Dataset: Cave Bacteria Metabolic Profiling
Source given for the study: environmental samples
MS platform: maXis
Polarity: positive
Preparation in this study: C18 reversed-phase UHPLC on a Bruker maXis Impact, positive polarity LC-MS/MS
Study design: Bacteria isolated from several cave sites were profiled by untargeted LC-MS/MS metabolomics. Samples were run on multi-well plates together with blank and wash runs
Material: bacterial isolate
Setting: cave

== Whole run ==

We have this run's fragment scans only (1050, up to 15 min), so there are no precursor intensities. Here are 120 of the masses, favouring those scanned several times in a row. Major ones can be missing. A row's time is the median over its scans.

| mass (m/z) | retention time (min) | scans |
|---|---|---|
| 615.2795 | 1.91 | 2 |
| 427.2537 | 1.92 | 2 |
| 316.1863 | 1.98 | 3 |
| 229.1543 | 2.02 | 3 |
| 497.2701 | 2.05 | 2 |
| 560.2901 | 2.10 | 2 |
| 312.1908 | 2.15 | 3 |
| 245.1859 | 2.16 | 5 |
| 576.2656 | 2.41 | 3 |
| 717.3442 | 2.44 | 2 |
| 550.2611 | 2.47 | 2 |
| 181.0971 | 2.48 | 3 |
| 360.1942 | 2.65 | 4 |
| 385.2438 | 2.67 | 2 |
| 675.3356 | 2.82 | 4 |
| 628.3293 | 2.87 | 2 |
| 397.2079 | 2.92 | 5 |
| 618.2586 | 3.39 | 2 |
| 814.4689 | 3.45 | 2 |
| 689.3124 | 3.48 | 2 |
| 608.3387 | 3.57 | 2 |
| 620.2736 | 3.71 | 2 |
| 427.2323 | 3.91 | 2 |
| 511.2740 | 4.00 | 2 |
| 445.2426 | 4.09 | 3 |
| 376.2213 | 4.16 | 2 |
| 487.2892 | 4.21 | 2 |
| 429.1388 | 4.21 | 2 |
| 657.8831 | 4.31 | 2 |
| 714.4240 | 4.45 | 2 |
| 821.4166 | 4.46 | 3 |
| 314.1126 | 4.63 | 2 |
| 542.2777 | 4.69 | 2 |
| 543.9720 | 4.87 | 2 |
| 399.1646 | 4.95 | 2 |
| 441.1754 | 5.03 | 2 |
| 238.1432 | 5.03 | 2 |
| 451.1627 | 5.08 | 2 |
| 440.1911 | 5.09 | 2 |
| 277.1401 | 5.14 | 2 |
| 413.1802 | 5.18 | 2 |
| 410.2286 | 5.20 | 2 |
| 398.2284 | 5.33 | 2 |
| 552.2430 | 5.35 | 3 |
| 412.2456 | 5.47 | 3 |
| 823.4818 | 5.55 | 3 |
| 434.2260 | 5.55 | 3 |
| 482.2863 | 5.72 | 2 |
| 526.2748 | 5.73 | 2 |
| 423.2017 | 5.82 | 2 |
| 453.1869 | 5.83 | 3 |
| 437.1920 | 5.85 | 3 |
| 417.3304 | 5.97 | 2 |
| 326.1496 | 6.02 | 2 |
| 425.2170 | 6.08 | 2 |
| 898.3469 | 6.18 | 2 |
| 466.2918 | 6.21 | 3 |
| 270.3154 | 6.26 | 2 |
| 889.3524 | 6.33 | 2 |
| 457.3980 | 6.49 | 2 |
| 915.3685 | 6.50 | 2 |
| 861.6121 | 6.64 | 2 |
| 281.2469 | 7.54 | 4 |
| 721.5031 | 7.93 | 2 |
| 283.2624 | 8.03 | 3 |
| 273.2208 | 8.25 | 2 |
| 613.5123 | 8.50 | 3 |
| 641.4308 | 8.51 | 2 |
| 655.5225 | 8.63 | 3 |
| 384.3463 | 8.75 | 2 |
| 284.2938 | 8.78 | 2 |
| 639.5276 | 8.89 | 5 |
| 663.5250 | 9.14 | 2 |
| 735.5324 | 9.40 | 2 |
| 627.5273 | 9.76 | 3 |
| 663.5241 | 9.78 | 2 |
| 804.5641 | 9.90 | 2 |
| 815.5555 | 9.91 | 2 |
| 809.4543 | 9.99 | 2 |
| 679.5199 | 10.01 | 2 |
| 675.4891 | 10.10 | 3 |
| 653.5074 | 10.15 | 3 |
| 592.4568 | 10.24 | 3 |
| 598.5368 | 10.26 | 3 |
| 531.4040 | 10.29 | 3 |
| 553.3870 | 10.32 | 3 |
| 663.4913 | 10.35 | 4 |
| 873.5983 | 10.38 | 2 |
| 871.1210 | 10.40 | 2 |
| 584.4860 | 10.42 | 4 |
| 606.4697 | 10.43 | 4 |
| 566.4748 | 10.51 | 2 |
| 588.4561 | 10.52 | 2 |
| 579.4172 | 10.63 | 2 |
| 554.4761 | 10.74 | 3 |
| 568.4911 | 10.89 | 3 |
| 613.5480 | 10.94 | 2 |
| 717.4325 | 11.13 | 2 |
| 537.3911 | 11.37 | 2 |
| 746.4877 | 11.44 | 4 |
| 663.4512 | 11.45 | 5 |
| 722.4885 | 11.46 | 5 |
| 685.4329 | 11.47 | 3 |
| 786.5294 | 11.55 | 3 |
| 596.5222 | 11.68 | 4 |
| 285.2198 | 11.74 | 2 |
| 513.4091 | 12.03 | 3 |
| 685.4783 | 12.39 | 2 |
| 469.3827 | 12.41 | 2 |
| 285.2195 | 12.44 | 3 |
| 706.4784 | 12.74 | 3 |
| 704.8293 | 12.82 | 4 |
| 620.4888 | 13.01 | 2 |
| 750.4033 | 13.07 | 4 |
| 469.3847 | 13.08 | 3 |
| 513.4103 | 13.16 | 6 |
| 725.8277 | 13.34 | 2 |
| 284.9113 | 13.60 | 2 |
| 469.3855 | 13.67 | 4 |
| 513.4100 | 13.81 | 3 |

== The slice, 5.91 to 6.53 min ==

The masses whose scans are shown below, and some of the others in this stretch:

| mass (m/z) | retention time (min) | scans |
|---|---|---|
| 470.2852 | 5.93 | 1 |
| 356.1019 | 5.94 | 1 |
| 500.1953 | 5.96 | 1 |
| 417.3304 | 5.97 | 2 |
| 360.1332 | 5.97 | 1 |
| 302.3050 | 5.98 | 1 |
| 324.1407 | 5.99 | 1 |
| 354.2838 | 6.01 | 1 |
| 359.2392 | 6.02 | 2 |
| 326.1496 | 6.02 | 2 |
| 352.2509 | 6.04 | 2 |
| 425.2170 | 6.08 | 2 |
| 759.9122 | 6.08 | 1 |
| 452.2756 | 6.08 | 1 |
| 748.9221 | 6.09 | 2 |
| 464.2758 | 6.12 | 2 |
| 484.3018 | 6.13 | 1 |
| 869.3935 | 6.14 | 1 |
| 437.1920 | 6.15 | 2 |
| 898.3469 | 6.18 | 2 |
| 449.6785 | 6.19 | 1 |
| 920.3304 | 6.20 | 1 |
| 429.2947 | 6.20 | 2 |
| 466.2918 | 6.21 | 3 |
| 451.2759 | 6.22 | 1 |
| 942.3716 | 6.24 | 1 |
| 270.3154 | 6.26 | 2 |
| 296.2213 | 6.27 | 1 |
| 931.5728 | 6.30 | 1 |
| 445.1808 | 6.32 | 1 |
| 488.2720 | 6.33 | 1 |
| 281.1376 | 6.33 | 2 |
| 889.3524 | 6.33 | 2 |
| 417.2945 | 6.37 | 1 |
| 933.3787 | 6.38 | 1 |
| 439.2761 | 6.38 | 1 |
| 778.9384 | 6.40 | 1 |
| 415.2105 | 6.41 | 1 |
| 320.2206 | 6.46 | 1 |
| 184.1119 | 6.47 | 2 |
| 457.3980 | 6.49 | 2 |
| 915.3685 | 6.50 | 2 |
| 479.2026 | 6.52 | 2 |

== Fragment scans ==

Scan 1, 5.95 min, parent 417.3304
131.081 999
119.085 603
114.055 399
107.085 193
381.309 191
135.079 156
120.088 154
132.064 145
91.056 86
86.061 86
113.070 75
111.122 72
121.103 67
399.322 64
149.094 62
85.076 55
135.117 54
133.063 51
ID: Losses from the precursor: 2 H2O to 381.309. Likely formula C22H44N2O5 ([M+H]+, ion C22H45N2O5+). This scan alone may not settle the call. Confidence 0.72.

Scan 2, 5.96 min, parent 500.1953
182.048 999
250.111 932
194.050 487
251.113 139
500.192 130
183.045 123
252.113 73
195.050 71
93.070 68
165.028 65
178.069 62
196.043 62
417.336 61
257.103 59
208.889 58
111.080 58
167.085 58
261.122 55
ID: Tentative formulas, best first: C23H34NO9S+ 0.09.

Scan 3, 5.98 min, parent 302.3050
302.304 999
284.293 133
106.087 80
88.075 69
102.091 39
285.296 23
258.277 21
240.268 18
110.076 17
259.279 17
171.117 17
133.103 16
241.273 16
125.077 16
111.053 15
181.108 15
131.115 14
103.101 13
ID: Composition C18H40NO2+; not identified further. Confidence 0.95.

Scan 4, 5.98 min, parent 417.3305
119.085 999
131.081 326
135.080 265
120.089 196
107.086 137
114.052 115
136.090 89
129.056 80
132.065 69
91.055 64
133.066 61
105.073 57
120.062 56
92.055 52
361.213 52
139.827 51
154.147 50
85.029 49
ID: Tentative composition C22H45N2O5+. This scan alone may not settle the call. Confidence 0.66.

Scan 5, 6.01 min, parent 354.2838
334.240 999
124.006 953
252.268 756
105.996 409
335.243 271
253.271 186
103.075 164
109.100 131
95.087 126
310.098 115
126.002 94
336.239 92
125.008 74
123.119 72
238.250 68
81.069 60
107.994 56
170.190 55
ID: Tentative composition C17H40NO6+. This spectrum alone may not be enough to confirm it. Some main peaks are unassigned, so the spectrum may be mixed.

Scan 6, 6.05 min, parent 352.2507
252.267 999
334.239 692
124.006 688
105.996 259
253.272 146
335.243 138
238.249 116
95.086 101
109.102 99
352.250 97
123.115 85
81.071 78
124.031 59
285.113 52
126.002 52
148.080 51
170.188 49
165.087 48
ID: Likely formula C17H37NO4S ([M+H]+, ion C17H38NO4S+). Confidence 0.93. Class: Organic sulfonic acids and derivatives.

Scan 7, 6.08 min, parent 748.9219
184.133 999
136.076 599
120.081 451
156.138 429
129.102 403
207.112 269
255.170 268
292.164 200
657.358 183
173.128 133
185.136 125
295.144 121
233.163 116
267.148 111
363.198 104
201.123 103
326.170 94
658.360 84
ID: Unassigned.

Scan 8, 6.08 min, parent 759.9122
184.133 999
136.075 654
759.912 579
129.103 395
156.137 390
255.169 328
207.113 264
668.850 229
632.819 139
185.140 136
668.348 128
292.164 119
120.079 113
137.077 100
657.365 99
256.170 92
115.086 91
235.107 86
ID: Losses from the precursor: C3H9NO2 to 668.850. Small ions: 115.086 C5H11N2O+.

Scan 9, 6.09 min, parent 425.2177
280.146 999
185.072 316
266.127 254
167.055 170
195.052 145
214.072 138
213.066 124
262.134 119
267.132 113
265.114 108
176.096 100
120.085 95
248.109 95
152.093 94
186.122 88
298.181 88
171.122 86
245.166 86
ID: Likely formula C23H28N4O4 ([M+H]+, ion C23H29N4O4+). Confidence 0.93. Class: Carboxylic acids and derivatives. This scan alone may not settle the call.
Chance of each structure for C23H28N4O4 [M+H]+: CC(C)CC(NC(=O)c1cc2c(cn1)[nH]c1ccccc12)C(=O)NC(C(=O)O)C(C)C (0.20); CCC(C)C(NC(=O)c1cc2c(cn1)[nH]c1ccccc12)C(=O)NC(C(=O)O)C(C)C (0.17); none of these (0.63)

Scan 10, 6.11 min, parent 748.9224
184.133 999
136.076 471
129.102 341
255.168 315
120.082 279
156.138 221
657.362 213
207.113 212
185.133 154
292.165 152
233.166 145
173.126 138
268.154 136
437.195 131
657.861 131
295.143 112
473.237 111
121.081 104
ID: Losses from the precursor: C3H9NO2 to 657.861.

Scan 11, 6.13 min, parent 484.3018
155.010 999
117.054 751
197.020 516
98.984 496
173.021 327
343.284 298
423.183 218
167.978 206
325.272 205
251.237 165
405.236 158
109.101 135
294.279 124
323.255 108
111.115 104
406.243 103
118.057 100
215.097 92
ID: Losses from the precursor: C2H8NO4P to 343.284. Tentative composition C22H47NO8P+. Another ion of the same compound would help confirm this. Confidence 0.53.

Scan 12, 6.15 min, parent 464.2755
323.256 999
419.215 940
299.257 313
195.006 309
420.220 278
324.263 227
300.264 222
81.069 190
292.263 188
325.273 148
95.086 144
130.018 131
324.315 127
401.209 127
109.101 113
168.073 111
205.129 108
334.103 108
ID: Fragments: 419.215 C20H36O7P+, 323.256 C20H35O3+, 299.257 C18H35O3+. [M+H]+ of LPE 17:2, C22H42NO7P (rule-based lipid annotation). The chain is known only by its carbons and double bonds.

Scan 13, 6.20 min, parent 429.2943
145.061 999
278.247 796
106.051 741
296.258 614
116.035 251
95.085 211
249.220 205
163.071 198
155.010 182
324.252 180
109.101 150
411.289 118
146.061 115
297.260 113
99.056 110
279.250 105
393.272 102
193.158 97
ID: Likely formula C22H40N2O6 ([M+H]+, ion C22H41N2O6+). Confidence 0.92. Class: Carboxylic acids and derivatives.

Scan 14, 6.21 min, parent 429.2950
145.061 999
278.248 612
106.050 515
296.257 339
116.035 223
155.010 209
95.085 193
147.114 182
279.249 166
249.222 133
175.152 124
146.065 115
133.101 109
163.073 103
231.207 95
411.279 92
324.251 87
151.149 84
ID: Likely formula C22H40N2O6 ([M+H]+, ion C22H41N2O6+). Confidence 0.89. Class: Carboxylic acids and derivatives.

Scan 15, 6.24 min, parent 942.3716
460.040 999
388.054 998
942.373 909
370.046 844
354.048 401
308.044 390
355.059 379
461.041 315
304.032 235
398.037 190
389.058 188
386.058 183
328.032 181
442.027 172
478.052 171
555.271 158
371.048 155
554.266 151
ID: No confident match or formula.

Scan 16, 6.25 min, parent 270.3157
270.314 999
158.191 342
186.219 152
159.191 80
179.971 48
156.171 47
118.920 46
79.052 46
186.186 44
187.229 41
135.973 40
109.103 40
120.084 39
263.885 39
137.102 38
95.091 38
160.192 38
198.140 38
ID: Tentative composition C18H40N+.

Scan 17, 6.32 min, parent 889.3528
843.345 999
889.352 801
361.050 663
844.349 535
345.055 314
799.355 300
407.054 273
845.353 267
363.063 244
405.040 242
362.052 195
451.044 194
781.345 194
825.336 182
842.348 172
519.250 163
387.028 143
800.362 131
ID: Losses from the precursor: CH2O2 to 843.345, CH2O2 + H2O to 825.336.

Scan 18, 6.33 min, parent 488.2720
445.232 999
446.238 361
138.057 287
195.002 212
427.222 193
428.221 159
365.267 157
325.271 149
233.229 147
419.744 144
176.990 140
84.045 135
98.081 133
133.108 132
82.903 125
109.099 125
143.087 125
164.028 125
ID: A weak lead: LPE 17:1, C22H44NO7P, [M+Na]+. Confidence 0.58.

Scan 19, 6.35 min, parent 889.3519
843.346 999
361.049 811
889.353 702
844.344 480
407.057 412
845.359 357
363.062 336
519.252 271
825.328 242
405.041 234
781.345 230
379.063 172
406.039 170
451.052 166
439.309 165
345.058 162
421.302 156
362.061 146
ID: Losses from the precursor: CO2 to 845.359, CH2O2 to 843.346.

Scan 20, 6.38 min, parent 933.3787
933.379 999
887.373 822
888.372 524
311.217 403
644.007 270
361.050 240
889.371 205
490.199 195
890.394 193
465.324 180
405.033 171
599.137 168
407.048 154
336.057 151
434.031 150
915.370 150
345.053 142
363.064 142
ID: Losses from the precursor: H2O to 915.370, CH2O2 to 887.373.

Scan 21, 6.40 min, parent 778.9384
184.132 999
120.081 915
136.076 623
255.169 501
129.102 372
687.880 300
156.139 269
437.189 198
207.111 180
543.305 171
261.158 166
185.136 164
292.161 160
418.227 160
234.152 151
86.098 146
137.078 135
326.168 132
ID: Losses from the precursor: C3H9NO2 to 687.880. Small ions: 86.098 C5H12N+.

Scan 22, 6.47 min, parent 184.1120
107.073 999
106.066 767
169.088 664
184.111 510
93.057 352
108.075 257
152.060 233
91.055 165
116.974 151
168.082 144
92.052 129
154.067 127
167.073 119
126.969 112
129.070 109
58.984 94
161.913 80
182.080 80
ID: Fragment formulas: 106.066 C7H8N+, 91.055 C7H7+. Likely formula C13H13N ([M+H]+, ion C13H14N+). Confidence 0.96.

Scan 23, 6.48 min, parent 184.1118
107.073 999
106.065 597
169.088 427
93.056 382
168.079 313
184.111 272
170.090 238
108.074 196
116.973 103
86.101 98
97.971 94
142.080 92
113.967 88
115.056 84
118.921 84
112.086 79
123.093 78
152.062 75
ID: Losses from the precursor: C6H6 to 106.065. Likely formula C13H13N ([M+H]+, ion C13H14N+). This scan alone may not settle the call. Confidence 0.93.

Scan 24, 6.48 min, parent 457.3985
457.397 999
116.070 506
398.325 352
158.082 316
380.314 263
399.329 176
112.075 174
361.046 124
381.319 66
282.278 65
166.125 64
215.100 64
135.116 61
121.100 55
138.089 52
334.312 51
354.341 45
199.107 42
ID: Losses from the precursor: C3H9N to 398.325. Small ions: 116.070 C5H10NO2+. Tentative formulas, best first: C26H53N2O4+ 0.24.

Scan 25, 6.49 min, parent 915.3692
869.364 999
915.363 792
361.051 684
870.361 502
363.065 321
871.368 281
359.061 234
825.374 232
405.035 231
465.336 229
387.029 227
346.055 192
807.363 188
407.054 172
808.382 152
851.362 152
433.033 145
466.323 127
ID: Losses from the precursor: CH2O2 to 869.364, CH2O2 + H2O to 851.362.

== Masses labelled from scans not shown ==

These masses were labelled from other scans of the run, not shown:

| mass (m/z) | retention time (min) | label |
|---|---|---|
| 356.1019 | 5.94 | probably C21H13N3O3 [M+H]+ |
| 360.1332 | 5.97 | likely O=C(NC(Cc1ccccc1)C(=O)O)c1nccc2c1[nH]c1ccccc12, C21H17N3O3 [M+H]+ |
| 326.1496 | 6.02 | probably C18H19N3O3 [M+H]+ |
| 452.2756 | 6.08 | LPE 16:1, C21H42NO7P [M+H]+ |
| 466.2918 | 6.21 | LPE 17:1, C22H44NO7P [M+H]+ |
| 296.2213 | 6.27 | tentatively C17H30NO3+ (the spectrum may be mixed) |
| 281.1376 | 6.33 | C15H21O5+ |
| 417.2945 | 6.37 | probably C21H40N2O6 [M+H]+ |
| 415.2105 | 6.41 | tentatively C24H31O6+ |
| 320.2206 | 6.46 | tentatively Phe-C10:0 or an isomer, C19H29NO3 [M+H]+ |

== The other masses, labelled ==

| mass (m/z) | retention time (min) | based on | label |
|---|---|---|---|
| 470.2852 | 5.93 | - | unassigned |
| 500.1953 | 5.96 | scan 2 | unassigned |
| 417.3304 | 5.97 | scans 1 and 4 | probably C22H44N2O5 [M+H]+ |
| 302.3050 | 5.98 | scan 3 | C18H40NO2+ |
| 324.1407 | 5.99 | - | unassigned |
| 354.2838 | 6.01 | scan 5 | tentatively C17H40NO6+ (the spectrum may be mixed) |
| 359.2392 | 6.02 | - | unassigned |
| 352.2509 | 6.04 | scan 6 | probably C17H37NO4S [M+H]+ |
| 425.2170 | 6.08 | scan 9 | probably C23H28N4O4 [M+H]+ |
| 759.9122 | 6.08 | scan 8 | unassigned |
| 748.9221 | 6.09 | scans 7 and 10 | unassigned |
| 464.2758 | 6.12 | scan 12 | LPE 17:2, C22H42NO7P [M+H]+ |
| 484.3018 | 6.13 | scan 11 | tentatively C22H47NO8P+ |
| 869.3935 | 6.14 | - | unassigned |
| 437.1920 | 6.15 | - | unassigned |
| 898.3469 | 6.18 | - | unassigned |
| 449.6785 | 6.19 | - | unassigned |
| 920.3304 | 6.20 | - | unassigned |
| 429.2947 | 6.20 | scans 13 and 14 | probably C22H40N2O6 [M+H]+ |
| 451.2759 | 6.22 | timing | probably [M+Na]+ of the molecule that gives 429.2947 (C22H40N2O6) |
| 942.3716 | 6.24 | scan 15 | unassigned |
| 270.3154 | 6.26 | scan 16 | tentatively C18H40N+ |
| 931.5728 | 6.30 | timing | probably [2M+H]+ of the molecule that gives 488.2720 (tentatively LPE 17:1), often an added standard |
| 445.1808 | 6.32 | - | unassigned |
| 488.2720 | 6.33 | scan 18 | tentatively LPE 17:1, C22H44NO7P [M+Na]+, often an added standard |
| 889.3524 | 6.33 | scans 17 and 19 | unassigned |
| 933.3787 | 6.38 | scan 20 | unassigned |
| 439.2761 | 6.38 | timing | probably [M+Na]+ of the molecule that gives 417.2945 (C21H40N2O6) |
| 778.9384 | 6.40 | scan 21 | unassigned |
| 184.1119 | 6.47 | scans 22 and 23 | probably C13H13N [M+H]+ |
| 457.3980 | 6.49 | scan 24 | unassigned |
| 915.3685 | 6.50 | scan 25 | unassigned |
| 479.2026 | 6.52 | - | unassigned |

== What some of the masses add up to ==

- At 6.20 min, 2 masses probably come from one molecule, C22H40N2O6: 429.2947 [M+H]+ and 451.2759 [M+Na]+.
- At 6.33 min, 2 masses probably come from one molecule, tentatively LPE 17:1 (C22H44NO7P), often an added standard: 488.2720 [M+Na]+ and 931.5728 [2M+H]+.
- At 6.37 min, 2 masses probably come from one molecule, C21H40N2O6: 417.2945 [M+H]+ and 439.2761 [M+Na]+.